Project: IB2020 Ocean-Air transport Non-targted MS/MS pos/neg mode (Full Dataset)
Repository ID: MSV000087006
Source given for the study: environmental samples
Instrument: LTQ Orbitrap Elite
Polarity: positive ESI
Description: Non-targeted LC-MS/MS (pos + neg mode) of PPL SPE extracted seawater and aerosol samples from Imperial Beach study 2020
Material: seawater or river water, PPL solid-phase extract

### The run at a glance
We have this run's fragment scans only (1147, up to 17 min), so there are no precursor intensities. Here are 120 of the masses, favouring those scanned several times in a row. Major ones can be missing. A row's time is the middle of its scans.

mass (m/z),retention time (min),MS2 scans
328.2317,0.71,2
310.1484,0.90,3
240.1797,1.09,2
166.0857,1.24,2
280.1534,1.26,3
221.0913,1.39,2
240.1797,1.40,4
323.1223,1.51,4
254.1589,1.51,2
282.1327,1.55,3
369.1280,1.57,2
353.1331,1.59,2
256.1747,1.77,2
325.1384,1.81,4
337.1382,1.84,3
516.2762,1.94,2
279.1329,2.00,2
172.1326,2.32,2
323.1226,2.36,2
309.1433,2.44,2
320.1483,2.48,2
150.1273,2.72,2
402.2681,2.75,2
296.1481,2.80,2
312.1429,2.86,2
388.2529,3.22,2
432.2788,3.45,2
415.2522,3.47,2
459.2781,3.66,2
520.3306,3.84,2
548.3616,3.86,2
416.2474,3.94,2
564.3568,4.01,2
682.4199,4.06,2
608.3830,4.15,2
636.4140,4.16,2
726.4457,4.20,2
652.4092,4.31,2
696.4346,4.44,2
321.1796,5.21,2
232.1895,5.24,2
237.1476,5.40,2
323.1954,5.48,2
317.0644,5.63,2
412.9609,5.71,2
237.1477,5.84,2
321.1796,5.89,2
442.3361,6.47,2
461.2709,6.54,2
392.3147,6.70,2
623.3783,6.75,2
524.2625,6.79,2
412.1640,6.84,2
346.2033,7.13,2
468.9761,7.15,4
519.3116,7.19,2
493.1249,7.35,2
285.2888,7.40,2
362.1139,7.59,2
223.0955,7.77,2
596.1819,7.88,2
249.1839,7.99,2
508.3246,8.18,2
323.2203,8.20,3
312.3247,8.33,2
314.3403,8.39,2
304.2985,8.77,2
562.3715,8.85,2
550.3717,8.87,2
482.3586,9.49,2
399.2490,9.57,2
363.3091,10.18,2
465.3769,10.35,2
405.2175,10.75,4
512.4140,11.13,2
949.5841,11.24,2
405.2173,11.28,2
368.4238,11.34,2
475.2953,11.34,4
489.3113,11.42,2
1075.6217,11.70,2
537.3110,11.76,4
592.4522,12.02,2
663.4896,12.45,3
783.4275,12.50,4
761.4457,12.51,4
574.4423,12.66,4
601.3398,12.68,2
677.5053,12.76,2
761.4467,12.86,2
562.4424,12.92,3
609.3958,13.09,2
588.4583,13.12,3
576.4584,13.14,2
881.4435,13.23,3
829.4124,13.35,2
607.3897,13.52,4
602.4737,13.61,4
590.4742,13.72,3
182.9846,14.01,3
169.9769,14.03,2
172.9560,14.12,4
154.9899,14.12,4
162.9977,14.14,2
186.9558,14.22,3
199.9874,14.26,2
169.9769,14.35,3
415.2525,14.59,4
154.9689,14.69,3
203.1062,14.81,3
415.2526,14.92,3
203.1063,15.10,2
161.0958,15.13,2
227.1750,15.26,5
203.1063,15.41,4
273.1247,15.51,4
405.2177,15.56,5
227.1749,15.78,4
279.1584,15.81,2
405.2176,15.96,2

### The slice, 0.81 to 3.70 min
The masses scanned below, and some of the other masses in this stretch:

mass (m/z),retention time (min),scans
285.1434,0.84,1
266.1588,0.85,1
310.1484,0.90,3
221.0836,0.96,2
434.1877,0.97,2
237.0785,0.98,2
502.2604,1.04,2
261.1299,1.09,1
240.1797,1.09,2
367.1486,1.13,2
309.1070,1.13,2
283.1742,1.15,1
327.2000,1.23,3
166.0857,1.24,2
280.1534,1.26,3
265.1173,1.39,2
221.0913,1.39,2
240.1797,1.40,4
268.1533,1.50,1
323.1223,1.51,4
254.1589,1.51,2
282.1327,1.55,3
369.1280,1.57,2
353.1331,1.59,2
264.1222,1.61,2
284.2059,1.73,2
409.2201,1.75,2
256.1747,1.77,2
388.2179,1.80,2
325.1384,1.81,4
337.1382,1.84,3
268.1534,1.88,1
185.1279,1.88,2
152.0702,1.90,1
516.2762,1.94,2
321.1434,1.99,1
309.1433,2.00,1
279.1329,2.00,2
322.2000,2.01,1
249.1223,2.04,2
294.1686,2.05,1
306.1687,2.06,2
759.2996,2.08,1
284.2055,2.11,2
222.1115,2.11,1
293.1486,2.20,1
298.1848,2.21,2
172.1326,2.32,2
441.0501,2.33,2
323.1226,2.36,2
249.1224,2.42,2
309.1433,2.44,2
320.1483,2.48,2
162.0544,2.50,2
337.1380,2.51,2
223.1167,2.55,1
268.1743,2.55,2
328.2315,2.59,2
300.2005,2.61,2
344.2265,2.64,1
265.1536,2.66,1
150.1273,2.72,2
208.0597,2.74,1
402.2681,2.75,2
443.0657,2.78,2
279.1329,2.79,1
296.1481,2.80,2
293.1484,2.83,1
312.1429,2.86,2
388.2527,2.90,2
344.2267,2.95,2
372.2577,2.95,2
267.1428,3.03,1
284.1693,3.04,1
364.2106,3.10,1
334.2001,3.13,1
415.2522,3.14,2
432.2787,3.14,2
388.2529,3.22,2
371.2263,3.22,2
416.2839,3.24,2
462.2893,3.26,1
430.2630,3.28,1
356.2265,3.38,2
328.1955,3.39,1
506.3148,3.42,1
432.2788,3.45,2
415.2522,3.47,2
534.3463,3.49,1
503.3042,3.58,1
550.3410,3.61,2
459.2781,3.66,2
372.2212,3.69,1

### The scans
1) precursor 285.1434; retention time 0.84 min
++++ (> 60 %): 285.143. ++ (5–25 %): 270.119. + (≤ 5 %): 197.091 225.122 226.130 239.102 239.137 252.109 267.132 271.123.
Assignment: [M+H]+ of C13H20N2O5, probably Palythene, CC=CNC1=C(OC)C(=NCC(=O)O)CC(O)(CO)C1. Likely class: Carboxylic acids and derivatives.
Fragment ions: 285.143 C13H21N2O5+ precursor | 270.119 C12H18N2O5+• | 267.132 C13H19N2O4+ (loss of H2O) | 252.109 C12H16N2O4+• | 239.137 C12H19N2O3+ (loss of CH2O2) | 239.102 C11H15N2O4+ (loss of C2H6O) | 226.130 C11H18N2O3+• | 225.122 C11H17N2O3+ (*N=C1CC(O)(CO)CC(NC=CC)=C1OC) | 197.091 C9H13N2O3+ (loss of C4H8O2)
Structure candidates for C13H20N2O5 [M+H]+, most likely first: Palythene, CC=CNC1=C(OC)C(=NCC(=O)O)CC(O)(CO)C1: 0.74 | not listed: 0.26

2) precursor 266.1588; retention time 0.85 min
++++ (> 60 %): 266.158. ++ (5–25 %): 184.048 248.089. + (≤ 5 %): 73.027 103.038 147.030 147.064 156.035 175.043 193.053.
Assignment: Tentative composition C11H24NO6+. This ion alone may not settle the call.

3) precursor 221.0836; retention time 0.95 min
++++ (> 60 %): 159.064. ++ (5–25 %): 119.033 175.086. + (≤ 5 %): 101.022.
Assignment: Tentative composition C9H17O4S+.
Fragment ions: 159.064 C7H11O4+ (loss of C2H6S) | 119.033 C4H7O4+ | 101.022 C4H5O3+
Structure candidates for C9H17O4S [M]+, most likely first: COC(=O)CC(=O)OCCC[S+](C)C (in silico): 0.10 | C[S+](C)CCCOC(=O)CCC(=O)O (in silico): 0.03 | not listed: 0.87

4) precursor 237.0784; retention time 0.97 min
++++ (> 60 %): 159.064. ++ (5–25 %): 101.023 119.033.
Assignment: Tentative formulas, best first: C9H17O5S+ 0.70. Top candidate: [M+H]+ of C9H16O5S. Assuming C9H17O5S+: peaks explained: 159.064 C7H11O4+, 119.033 C4H7O4+, 101.023 C4H5O3+.

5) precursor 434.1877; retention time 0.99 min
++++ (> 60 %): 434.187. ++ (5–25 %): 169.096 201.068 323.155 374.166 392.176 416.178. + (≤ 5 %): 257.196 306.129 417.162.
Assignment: C17H32N5O4S2+; most likely C17H31N5O4S2 as [M+H]+. No structure assigned. A better scan would help confirm this.
Fragment ions: 434.187 C17H32N5O4S2+ precursor | 392.176 C15H30N5O3S2+ (loss of C2H2O) | 374.166 C15H28N5O2S2+ (loss of C2H4O2) | 323.155 C12H27N4O2S2+ | 306.129 C12H24N3O2S2+ | 257.196 C12H25N4O2+ | 169.096 C8H13N2O2+

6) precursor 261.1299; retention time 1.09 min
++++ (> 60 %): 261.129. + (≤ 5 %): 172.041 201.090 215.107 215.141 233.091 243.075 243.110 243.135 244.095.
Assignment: Composition C10H22NaO6+; not identified further. This ion alone may not settle the call.

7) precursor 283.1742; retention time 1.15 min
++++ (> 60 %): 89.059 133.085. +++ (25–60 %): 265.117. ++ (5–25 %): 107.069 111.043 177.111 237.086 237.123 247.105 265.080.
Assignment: Small ions: 133.085 C6H13O3+, 107.069 C4H11O3+, 89.059 C4H9O2+. Possible markers: 133.085 (polyethylene glycol unit), 89.059 (polyethylene glycol unit).

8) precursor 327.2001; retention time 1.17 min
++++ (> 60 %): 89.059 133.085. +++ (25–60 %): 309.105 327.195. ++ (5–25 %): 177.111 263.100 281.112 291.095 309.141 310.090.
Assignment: [M+H]+ of C14H30O8: heptaethylene glycol, OCCOCCOCCOCCOCCOCCOCCO. A better scan would help confirm this.
Fragment ions: 327.195 C14H31O8+ precursor | 177.111 C8H17O4+ (*CCOCCOCCOCCO) | 133.085 C6H13O3+ (*CCOCCOCCO) | 89.059 C4H9O2+ (*CCOCCO)
Structure candidates for C14H30O8 [M+H]+, most likely first: heptaethylene glycol, OCCOCCOCCOCCOCCOCCOCCO: 0.92 | not listed: 0.08

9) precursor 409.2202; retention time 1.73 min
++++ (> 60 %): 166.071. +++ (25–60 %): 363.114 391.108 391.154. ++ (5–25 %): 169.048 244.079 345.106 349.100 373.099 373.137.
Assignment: Small ions: 169.048 C8H9O4+, 166.071 C6H8N5O+.

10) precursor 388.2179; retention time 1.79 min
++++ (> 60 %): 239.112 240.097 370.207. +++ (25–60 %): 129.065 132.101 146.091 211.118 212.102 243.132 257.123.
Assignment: C16H30N5O6+; most likely C16H29N5O6 as [M+H]+. No structure assigned.
Fragment ions: 370.207 C16H28N5O5+ (loss of H2O) | 257.123 C10H17N4O4+ | 243.132 C11H19N2O4+ | 240.097 C10H14N3O4+ | 239.112 C10H15N4O3+ | 212.102 C9H14N3O3+ | 211.118 C9H15N4O2+ | 146.091 C5H12N3O2+ | 132.101 C6H14NO2+ | 129.065 C5H9N2O2+
Structure candidates for C16H29N5O6 [M+H]+, most likely first: Gln-Gln-Leu, CC(C)CC(NC(=O)C(CCC(N)=O)NC(=O)C(N)CCC(N)=O)C(=O)O: 0.28 | Gln-Gln-Ile, CCC(C)C(NC(=O)C(CCC(N)=O)NC(=O)C(N)CCC(N)=O)C(=O)O: 0.15 | not listed: 0.57

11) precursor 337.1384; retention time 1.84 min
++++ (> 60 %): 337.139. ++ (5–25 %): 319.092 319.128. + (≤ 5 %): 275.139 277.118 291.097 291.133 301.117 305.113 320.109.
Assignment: Precursor loses 2 H2O to 301.117, CH2O2 to 291.133, C2H6O to 291.097.

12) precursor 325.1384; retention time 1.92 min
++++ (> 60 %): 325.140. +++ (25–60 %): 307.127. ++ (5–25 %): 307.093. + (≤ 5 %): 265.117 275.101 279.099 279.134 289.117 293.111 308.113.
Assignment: Precursor loses H2O to 307.127, CH4O to 293.111, 2 H2O to 289.117. Tentative formulas, best first: C15H21N2O6+ 0.94. Top candidate: [M+H]+ of C15H20N2O6. Assuming C15H21N2O6+: assigned ions: 307.127 C15H19N2O5+, 293.111 C14H17N2O5+, 289.117 C15H17N2O4+, 275.101 C14H15N2O4+.

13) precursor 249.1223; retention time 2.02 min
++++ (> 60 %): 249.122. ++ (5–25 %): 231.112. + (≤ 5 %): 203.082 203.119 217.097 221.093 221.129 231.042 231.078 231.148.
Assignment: C13H17N2O3+; most likely C13H16N2O3 as [M+H]+. No structure assigned.

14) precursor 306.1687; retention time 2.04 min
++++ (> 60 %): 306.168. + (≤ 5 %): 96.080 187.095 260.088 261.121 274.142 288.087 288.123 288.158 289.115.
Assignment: Tentative composition C17H24NO4+. A better scan would help confirm this.
Fragment ions: 306.168 C17H24NO4+ precursor | 274.142 C16H20NO3+ (loss of CH4O) | 187.095 C9H15O4+ | 96.080 C6H10N+

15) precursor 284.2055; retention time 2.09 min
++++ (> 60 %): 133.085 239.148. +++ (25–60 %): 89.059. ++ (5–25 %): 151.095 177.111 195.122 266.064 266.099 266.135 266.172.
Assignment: Tentative composition C12H30NO6+.
Fragment ions: 239.148 C10H23O6+ (loss of C2H7N) | 151.095 C6H15O4+ | 133.085 C6H13O3+ | 89.059 C4H9O2+

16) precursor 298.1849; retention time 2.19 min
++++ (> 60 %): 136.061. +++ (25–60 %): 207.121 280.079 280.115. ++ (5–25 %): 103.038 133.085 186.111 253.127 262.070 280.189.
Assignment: Composition C12H28NO7+; not identified further. A better scan would help confirm this.

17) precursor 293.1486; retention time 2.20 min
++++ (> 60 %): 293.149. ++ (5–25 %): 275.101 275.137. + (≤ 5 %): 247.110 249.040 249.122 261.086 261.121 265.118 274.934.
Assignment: Tentative composition C15H21N2O4+. A better scan would help confirm this.

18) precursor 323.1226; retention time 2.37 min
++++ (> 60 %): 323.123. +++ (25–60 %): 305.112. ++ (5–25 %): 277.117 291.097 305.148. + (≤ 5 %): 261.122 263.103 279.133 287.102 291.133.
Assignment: Tentative composition C15H19N2O6+.

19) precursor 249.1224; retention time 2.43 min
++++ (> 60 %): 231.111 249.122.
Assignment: Composition C13H17N2O3+; not identified further. A better scan would help confirm this.
Fragment ions: 249.122 C13H17N2O3+ precursor | 231.111 C13H15N2O2+ (loss of H2O)

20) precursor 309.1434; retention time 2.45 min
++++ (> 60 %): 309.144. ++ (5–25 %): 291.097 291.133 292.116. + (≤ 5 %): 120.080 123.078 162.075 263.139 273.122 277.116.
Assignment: Precursor loses NH3 to 292.116, H2O to 291.133, CH4O to 277.116, CH2O2 to 263.139. Small ions: 162.075 C6H12NO4+, 120.080 C8H10N+. Possible markers: 120.080 (phenylalanine immonium).

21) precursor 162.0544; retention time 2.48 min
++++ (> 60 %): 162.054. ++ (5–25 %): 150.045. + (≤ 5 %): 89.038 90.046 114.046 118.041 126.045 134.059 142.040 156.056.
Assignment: Composition C9H8NO2+; not identified further.

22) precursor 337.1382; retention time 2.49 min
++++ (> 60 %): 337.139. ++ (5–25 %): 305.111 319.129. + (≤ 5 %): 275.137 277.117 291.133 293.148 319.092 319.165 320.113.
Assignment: Precursor loses CH4O to 305.111, CO2 to 293.148, CH2O2 to 291.133, C2H4O2 to 277.117.

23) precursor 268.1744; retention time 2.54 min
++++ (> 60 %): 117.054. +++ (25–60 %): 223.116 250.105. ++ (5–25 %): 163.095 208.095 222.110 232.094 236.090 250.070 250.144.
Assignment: C11H26NO6+; most likely C11H22O6 as [M+NH4]+. No structure assigned. A better scan would help confirm this.
Fragment ions: 223.116 C9H19O6+ (loss of C2H7N) | 163.095 C7H15O4+ | 117.054 C5H9O3+

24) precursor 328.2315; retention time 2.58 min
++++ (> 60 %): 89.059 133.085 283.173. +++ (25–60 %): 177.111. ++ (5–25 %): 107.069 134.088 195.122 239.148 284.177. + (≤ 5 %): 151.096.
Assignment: Tentatively CCOCCOCCOCCOCCOCCOCCO (C14H30O7, [M+NH4]+). Likely class: Organooxygen compounds.
Fragment ions: 283.173 C12H27O7+ (loss of C2H7N) | 239.148 C10H23O6+ (loss of C4H11NO) | 195.122 C8H19O5+ | 177.111 C8H17O4+ | 151.096 C6H15O4+ | 133.085 C6H13O3+ | 107.069 C4H11O3+ | 89.059 C4H9O2+
Structure candidates for C14H30O7 [M+NH4]+, most likely first: CCOCCOCCOCCOCCOCCOCCO: 0.62 | not listed: 0.38

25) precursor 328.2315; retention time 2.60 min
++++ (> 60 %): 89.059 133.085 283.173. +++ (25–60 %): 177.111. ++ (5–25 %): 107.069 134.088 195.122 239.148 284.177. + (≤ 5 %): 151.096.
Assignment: Tentatively CCOCCOCCOCCOCCOCCOCCO (C14H30O7, [M+NH4]+).
Fragment ions: 283.173 C12H27O7+ (loss of C2H7N) | 239.148 C10H23O6+ (loss of C4H11NO) | 195.122 C8H19O5+ | 177.111 C8H17O4+ | 151.096 C6H15O4+ | 133.085 C6H13O3+ | 107.069 C4H11O3+ | 89.059 C4H9O2+
Structure candidates for C14H30O7 [M+NH4]+, most likely first: CCOCCOCCOCCOCCOCCOCCO: 0.62 | not listed: 0.38

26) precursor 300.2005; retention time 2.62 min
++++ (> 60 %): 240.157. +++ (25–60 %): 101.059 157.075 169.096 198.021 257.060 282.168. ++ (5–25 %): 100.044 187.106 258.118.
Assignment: Tentative composition C12H30NO7+. A better scan would help confirm this.

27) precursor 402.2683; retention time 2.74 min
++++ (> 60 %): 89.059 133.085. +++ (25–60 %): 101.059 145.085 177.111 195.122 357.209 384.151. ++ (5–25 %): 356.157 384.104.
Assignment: C17H40NO9+; most likely C17H36O9 as [M+NH4]+. No structure assigned.
Fragment ions: 357.209 C15H33O9+ (loss of C2H7N) | 195.122 C8H19O5+ | 177.111 C8H17O4+ | 145.085 C7H13O3+ | 133.085 C6H13O3+ | 101.059 C5H9O2+ | 89.059 C4H9O2+

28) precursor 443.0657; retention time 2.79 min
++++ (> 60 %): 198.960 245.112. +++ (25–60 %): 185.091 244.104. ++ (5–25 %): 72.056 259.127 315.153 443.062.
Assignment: Tentative formulas, best first: C18H20ClN2O7S+ 0.16.

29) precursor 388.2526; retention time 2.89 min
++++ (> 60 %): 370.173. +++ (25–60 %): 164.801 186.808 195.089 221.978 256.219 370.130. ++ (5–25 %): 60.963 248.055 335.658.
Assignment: Tentative composition C16H38NO9+. A better scan would help confirm this.

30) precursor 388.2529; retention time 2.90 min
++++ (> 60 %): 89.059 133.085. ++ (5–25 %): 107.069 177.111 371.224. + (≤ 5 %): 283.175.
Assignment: [M+NH4]+ of C16H34O9, probably Octaethylene glycol, OCCOCCOCCOCCOCCOCCOCCOCCO.
Fragment ions: 371.224 C16H35O9+ (loss of NH3) | 177.111 C8H17O4+ (*CCOCCOCCOCCO) | 133.085 C6H13O3+ (*CCOCCOCCO) | 107.069 C4H11O3+ (*OCCOCCO) | 89.059 C4H9O2+ (*CCOCCO)
Structure candidates for C16H34O9 [M+NH4]+, most likely first: Octaethylene glycol, OCCOCCOCCOCCOCCOCCOCCOCCO: 0.89 | not listed: 0.11

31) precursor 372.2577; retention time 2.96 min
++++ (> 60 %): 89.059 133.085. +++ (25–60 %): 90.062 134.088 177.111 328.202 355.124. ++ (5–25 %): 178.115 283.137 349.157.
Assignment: Tentatively CCOCCOCCOCCOCCOCCOCCOCCO (C16H34O8, [M+NH4]+). Much of the strong signal is not assigned to this ion.

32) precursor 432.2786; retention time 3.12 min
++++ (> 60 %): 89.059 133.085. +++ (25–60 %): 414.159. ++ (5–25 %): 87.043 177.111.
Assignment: Tentative composition C18H42NO10+.
Fragment ions: 177.111 C8H17O4+ | 133.085 C6H13O3+ | 89.059 C4H9O2+ | 87.043 C4H7O2+

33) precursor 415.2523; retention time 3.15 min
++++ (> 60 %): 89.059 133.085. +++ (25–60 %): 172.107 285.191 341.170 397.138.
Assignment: Composition C18H39O10+; not identified further. A better scan would help confirm this.

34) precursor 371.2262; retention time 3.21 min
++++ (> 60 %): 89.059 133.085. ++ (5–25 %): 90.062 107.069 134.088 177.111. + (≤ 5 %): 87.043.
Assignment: Tentatively Octaethylene glycol, OCCOCCOCCOCCOCCOCCOCCOCCO (C16H34O9, [M+H]+).
Fragment ions: 177.111 C8H17O4+ | 133.085 C6H13O3+ | 107.069 C4H11O3+ | 89.059 C4H9O2+ | 87.043 C4H7O2+
Structure candidates for C16H34O9 [M+H]+, most likely first: Octaethylene glycol, OCCOCCOCCOCCOCCOCCOCCOCCO: 0.57 | not listed: 0.43

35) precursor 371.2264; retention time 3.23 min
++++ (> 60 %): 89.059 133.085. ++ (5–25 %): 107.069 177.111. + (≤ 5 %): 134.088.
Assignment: Tentatively Octaethylene glycol, OCCOCCOCCOCCOCCOCCOCCOCCO (C16H34O9, [M+H]+).
Fragment ions: 177.111 C8H17O4+ | 133.085 C6H13O3+ | 107.069 C4H11O3+ | 89.059 C4H9O2+
Structure candidates for C16H34O9 [M+H]+, most likely first: Octaethylene glycol, OCCOCCOCCOCCOCCOCCOCCOCCO: 0.57 | not listed: 0.43

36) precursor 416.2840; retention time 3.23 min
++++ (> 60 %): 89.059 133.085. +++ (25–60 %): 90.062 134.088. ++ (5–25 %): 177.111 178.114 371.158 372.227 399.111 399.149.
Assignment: C18H42NO9+; most likely C18H38O9 as [M+NH4]+. No structure assigned.
Fragment ions: 177.111 C8H17O4+ | 133.085 C6H13O3+ | 89.059 C4H9O2+
Structure candidates for C18H38O9 [M+NH4]+, most likely first: 3,6,9,12,15,18,21,24-octaoxahexacosan-1-ol, CCOCCOCCOCCOCCOCCOCCOCCOCCO: 0.48 | OCCOCCOCCOCCCCOCCOCCOCCOCCO: 0.06 | not listed: 0.46

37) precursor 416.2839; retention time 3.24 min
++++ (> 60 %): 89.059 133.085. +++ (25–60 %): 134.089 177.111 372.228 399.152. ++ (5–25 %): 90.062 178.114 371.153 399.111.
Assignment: C18H42NO9+; most likely C18H38O9 as [M+NH4]+. No structure assigned.
Fragment ions: 177.111 C8H17O4+ | 133.085 C6H13O3+ | 89.059 C4H9O2+
Structure candidates for C18H38O9 [M+NH4]+, most likely first: 3,6,9,12,15,18,21,24-octaoxahexacosan-1-ol, CCOCCOCCOCCOCCOCCOCCOCCOCCO: 0.48 | OCCOCCOCCOCCCCOCCOCCOCCOCCO: 0.06 | not listed: 0.46

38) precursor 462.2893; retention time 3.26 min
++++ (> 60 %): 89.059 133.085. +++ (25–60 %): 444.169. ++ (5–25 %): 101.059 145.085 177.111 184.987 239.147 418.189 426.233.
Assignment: C19H44NO11+; most likely C19H40O11 as [M+NH4]+. No structure assigned. Likely class: Glycerolipids.
Fragment ions: 239.147 C10H23O6+ | 177.111 C8H17O4+ | 145.085 C7H13O3+ | 133.085 C6H13O3+ | 101.059 C5H9O2+ | 89.059 C4H9O2+
Structure candidates for C19H40O11 [M+NH4]+, most likely first: OCCOCCOCCOCCOCC(O)COCCOCCOCCOCCO (in silico): 0.06 | OCCOCCOCCOCCOCCOCC(O)COCCOCCOCCO (in silico): 0.05 | not listed: 0.89

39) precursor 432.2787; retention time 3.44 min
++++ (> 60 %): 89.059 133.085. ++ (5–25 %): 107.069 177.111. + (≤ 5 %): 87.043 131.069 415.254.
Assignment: [M+NH4]+ of C18H38O10, probably Nonaethylene glycol, OCCOCCOCCOCCOCCOCCOCCOCCOCCO. Likely class: Organooxygen compounds.
Fragment ions: 177.111 C8H17O4+ (*CCOCCOCCOCCO) | 133.085 C6H13O3+ (*CCOCCOCCO) | 131.069 C6H11O3+ | 107.069 C4H11O3+ (*OCCOCCO) | 89.059 C4H9O2+ (*CCOCCO) | 87.043 C4H7O2+
Structure candidates for C18H38O10 [M+NH4]+, most likely first: Nonaethylene glycol, OCCOCCOCCOCCOCCOCCOCCOCCOCCO: 0.88 | not listed: 0.12

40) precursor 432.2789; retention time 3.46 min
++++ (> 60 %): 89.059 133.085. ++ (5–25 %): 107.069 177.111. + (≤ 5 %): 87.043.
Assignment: [M+NH4]+ of C18H38O10, probably Nonaethylene glycol, OCCOCCOCCOCCOCCOCCOCCOCCOCCO.
Fragment ions: 177.111 C8H17O4+ (*CCOCCOCCOCCO) | 133.085 C6H13O3+ (*CCOCCOCCO) | 107.069 C4H11O3+ (*OCCOCCO) | 89.059 C4H9O2+ (*CCOCCO) | 87.043 C4H7O2+
Structure candidates for C18H38O10 [M+NH4]+, most likely first: Nonaethylene glycol, OCCOCCOCCOCCOCCOCCOCCOCCOCCO: 0.88 | not listed: 0.12

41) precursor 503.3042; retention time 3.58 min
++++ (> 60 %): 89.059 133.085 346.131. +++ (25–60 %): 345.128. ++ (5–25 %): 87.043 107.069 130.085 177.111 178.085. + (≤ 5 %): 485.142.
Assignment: [M+H]+ of C22H46O12, probably undecaethylene glycol, OCCOCCOCCOCCOCCOCCOCCOCCOCCOCCOCCO.
Fragment ions: 177.111 C8H17O4+ (*CCOCCOCCOCCO) | 133.085 C6H13O3+ (*CCOCCOCCO) | 107.069 C4H11O3+ (*OCCOCCO) | 89.059 C4H9O2+ (*CCOCCO) | 87.043 C4H7O2+
Structure candidates for C22H46O12 [M+H]+, most likely first: undecaethylene glycol, OCCOCCOCCOCCOCCOCCOCCOCCOCCOCCOCCO: 0.77 | not listed: 0.23

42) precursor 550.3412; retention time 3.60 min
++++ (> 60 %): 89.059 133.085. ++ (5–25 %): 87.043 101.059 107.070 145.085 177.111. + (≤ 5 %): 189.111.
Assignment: Tentatively OCCOCCOCCOCC(COCCOCCO)(COCCOCCO)COCCOCCO or a related isomer (C23H48O13, [M+NH4]+).
Fragment ions: 189.111 C9H17O4+ | 177.111 C8H17O4+ | 145.085 C7H13O3+ | 133.085 C6H13O3+ | 107.070 C4H11O3+ | 101.059 C5H9O2+ | 89.059 C4H9O2+ | 87.043 C4H7O2+

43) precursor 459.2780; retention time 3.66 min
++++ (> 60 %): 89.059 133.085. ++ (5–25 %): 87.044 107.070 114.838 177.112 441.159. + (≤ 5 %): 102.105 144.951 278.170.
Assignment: [M+H]+ of C20H42O11, probably decaethylene glycol, OCCOCCOCCOCCOCCOCCOCCOCCOCCOCCO. A better scan would help confirm this.
Fragment ions: 133.085 C6H13O3+ (*CCOCCOCCO) | 107.070 C4H11O3+ (*OCCOCCO) | 89.059 C4H9O2+ (*CCOCCO) | 87.044 C4H7O2+
Structure candidates for C20H42O11 [M+H]+, most likely first: decaethylene glycol, OCCOCCOCCOCCOCCOCCOCCOCCOCCOCCO: 0.77 | not listed: 0.23

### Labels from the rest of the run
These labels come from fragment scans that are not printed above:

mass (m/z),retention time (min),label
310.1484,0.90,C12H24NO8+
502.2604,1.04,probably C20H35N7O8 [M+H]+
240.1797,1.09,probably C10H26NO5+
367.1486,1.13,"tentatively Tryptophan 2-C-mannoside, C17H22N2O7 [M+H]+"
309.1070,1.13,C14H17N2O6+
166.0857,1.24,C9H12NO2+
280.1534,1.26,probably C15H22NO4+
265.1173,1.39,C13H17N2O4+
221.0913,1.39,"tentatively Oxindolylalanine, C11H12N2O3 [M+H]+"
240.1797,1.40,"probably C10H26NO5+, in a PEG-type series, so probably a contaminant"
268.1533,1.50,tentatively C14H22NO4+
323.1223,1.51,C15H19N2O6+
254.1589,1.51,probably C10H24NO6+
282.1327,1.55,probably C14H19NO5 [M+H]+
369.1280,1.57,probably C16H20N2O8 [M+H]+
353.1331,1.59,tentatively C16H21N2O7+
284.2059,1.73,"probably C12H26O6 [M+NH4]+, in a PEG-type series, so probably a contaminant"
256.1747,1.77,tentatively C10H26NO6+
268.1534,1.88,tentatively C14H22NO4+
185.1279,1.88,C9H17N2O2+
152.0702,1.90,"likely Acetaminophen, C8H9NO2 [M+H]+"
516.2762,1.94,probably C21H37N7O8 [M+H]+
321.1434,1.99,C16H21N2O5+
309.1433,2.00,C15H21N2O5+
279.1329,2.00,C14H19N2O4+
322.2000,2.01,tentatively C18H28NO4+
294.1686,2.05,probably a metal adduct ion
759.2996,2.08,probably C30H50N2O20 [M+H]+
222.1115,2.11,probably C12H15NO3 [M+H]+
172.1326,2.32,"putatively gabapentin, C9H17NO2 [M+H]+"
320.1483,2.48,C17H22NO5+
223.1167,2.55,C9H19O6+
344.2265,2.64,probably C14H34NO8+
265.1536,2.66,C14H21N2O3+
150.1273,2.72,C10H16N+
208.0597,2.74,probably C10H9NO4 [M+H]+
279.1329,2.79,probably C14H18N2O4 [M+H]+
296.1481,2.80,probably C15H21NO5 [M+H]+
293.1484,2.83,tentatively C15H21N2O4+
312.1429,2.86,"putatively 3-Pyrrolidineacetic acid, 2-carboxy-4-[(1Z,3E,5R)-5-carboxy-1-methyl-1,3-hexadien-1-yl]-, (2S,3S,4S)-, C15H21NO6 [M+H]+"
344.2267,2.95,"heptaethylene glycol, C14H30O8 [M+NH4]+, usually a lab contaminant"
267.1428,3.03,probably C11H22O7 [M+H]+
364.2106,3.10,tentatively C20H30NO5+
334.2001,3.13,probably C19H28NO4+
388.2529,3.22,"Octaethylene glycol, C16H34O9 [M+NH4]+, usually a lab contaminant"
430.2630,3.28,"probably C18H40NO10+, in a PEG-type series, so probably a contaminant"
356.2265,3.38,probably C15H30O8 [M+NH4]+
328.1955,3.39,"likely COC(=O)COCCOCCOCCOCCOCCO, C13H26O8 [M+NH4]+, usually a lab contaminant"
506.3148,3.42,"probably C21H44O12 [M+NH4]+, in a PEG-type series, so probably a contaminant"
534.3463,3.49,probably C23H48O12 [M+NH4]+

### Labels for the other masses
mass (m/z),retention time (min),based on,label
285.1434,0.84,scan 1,"likely Palythene, C13H20N2O5 [M+H]+"
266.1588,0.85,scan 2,tentatively C11H24NO6+
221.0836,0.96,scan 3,tentatively C9H17O4S+
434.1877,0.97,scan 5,probably C17H31N5O4S2 [M+H]+
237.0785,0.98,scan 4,no label
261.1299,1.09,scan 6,probably C10H22NaO6+
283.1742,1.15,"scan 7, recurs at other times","no label (perhaps background, or a peak's tail)"
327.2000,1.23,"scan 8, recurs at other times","likely heptaethylene glycol, C14H30O8 [M+H]+, usually a lab contaminant (perhaps background, or a peak's tail)"
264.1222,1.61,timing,probably [M+H-H2O]+ of the molecule that gives 282.1327 (C14H19NO5)
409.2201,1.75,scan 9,no label
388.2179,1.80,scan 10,probably C16H29N5O6 [M+H]+
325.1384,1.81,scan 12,no label
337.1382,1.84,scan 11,no label
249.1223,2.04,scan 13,probably C13H16N2O3 [M+H]+
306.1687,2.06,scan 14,tentatively C17H24NO4+
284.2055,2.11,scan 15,"tentatively C12H30NO6+, in a PEG-type series, so probably a contaminant"
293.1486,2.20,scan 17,tentatively C15H21N2O4+
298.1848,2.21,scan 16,"probably C12H28NO7+, in a PEG-type series, so probably a contaminant"
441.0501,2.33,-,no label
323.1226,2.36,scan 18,tentatively C15H19N2O6+
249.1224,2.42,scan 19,probably C13H17N2O3+
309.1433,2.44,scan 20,no label
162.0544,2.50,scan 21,probably C9H8NO2+
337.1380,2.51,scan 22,no label
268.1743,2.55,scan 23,probably C11H22O6 [M+NH4]+
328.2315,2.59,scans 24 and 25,"tentatively CCOCCOCCOCCOCCOCCOCCO, C14H30O7 [M+NH4]+, usually a lab contaminant"
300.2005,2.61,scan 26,tentatively C12H30NO7+
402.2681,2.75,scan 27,probably C17H36O9 [M+NH4]+
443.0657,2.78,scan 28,no label
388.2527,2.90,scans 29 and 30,"likely Octaethylene glycol, C16H34O9 [M+NH4]+, usually a lab contaminant"
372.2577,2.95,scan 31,"tentatively CCOCCOCCOCCOCCOCCOCCOCCO, C16H34O8 [M+NH4]+ (the spectrum may be mixed), usually a lab contaminant"
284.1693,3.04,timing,probably [M+NH4]+ of the molecule that gives 267.1428 (C11H22O7)
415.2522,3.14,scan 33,probably C18H39O10+
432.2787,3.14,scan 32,tentatively C18H42NO10+
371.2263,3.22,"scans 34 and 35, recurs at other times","tentatively Octaethylene glycol, C16H34O9 [M+H]+, usually a lab contaminant (perhaps background, or a peak's tail)"
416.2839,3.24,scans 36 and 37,"probably C18H38O9 [M+NH4]+, in a PEG-type series, so probably a contaminant"
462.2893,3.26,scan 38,"probably C19H40O11 [M+NH4]+, in a PEG-type series, so probably a contaminant"
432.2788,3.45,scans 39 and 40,"likely Nonaethylene glycol, C18H38O10 [M+NH4]+, usually a lab contaminant"
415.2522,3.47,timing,"probably [M+H]+ of the molecule that gives 432.2788 (likely Nonaethylene glycol), usually a lab contaminant"
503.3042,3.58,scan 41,"likely undecaethylene glycol, C22H46O12 [M+H]+, usually a lab contaminant"
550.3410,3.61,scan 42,"tentatively OCCOCCOCCOCC(COCCOCCO)(COCCOCCO)COCCOCCO or an isomer, C23H48O13 [M+NH4]+, usually a lab contaminant"
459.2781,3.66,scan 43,"likely decaethylene glycol, C20H42O11 [M+H]+, usually a lab contaminant"
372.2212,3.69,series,"probably a PEG-type polymer or detergent, in a series 44.026 Da apart in neutral mass"

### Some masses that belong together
- At 1.55 min, 2 masses probably come from one molecule, C14H19NO5: 282.1327 [M+H]+ and 264.1222 [M+H-H2O]+.
- At 3.03 min, 2 masses probably come from one molecule, C11H22O7: 267.1428 [M+H]+ and 284.1693 [M+NH4]+.
- At 3.45 min, 2 masses probably come from one molecule, likely Nonaethylene glycol (C18H38O10), usually a lab contaminant: 432.2788 [M+NH4]+ and 415.2522 [M+H]+.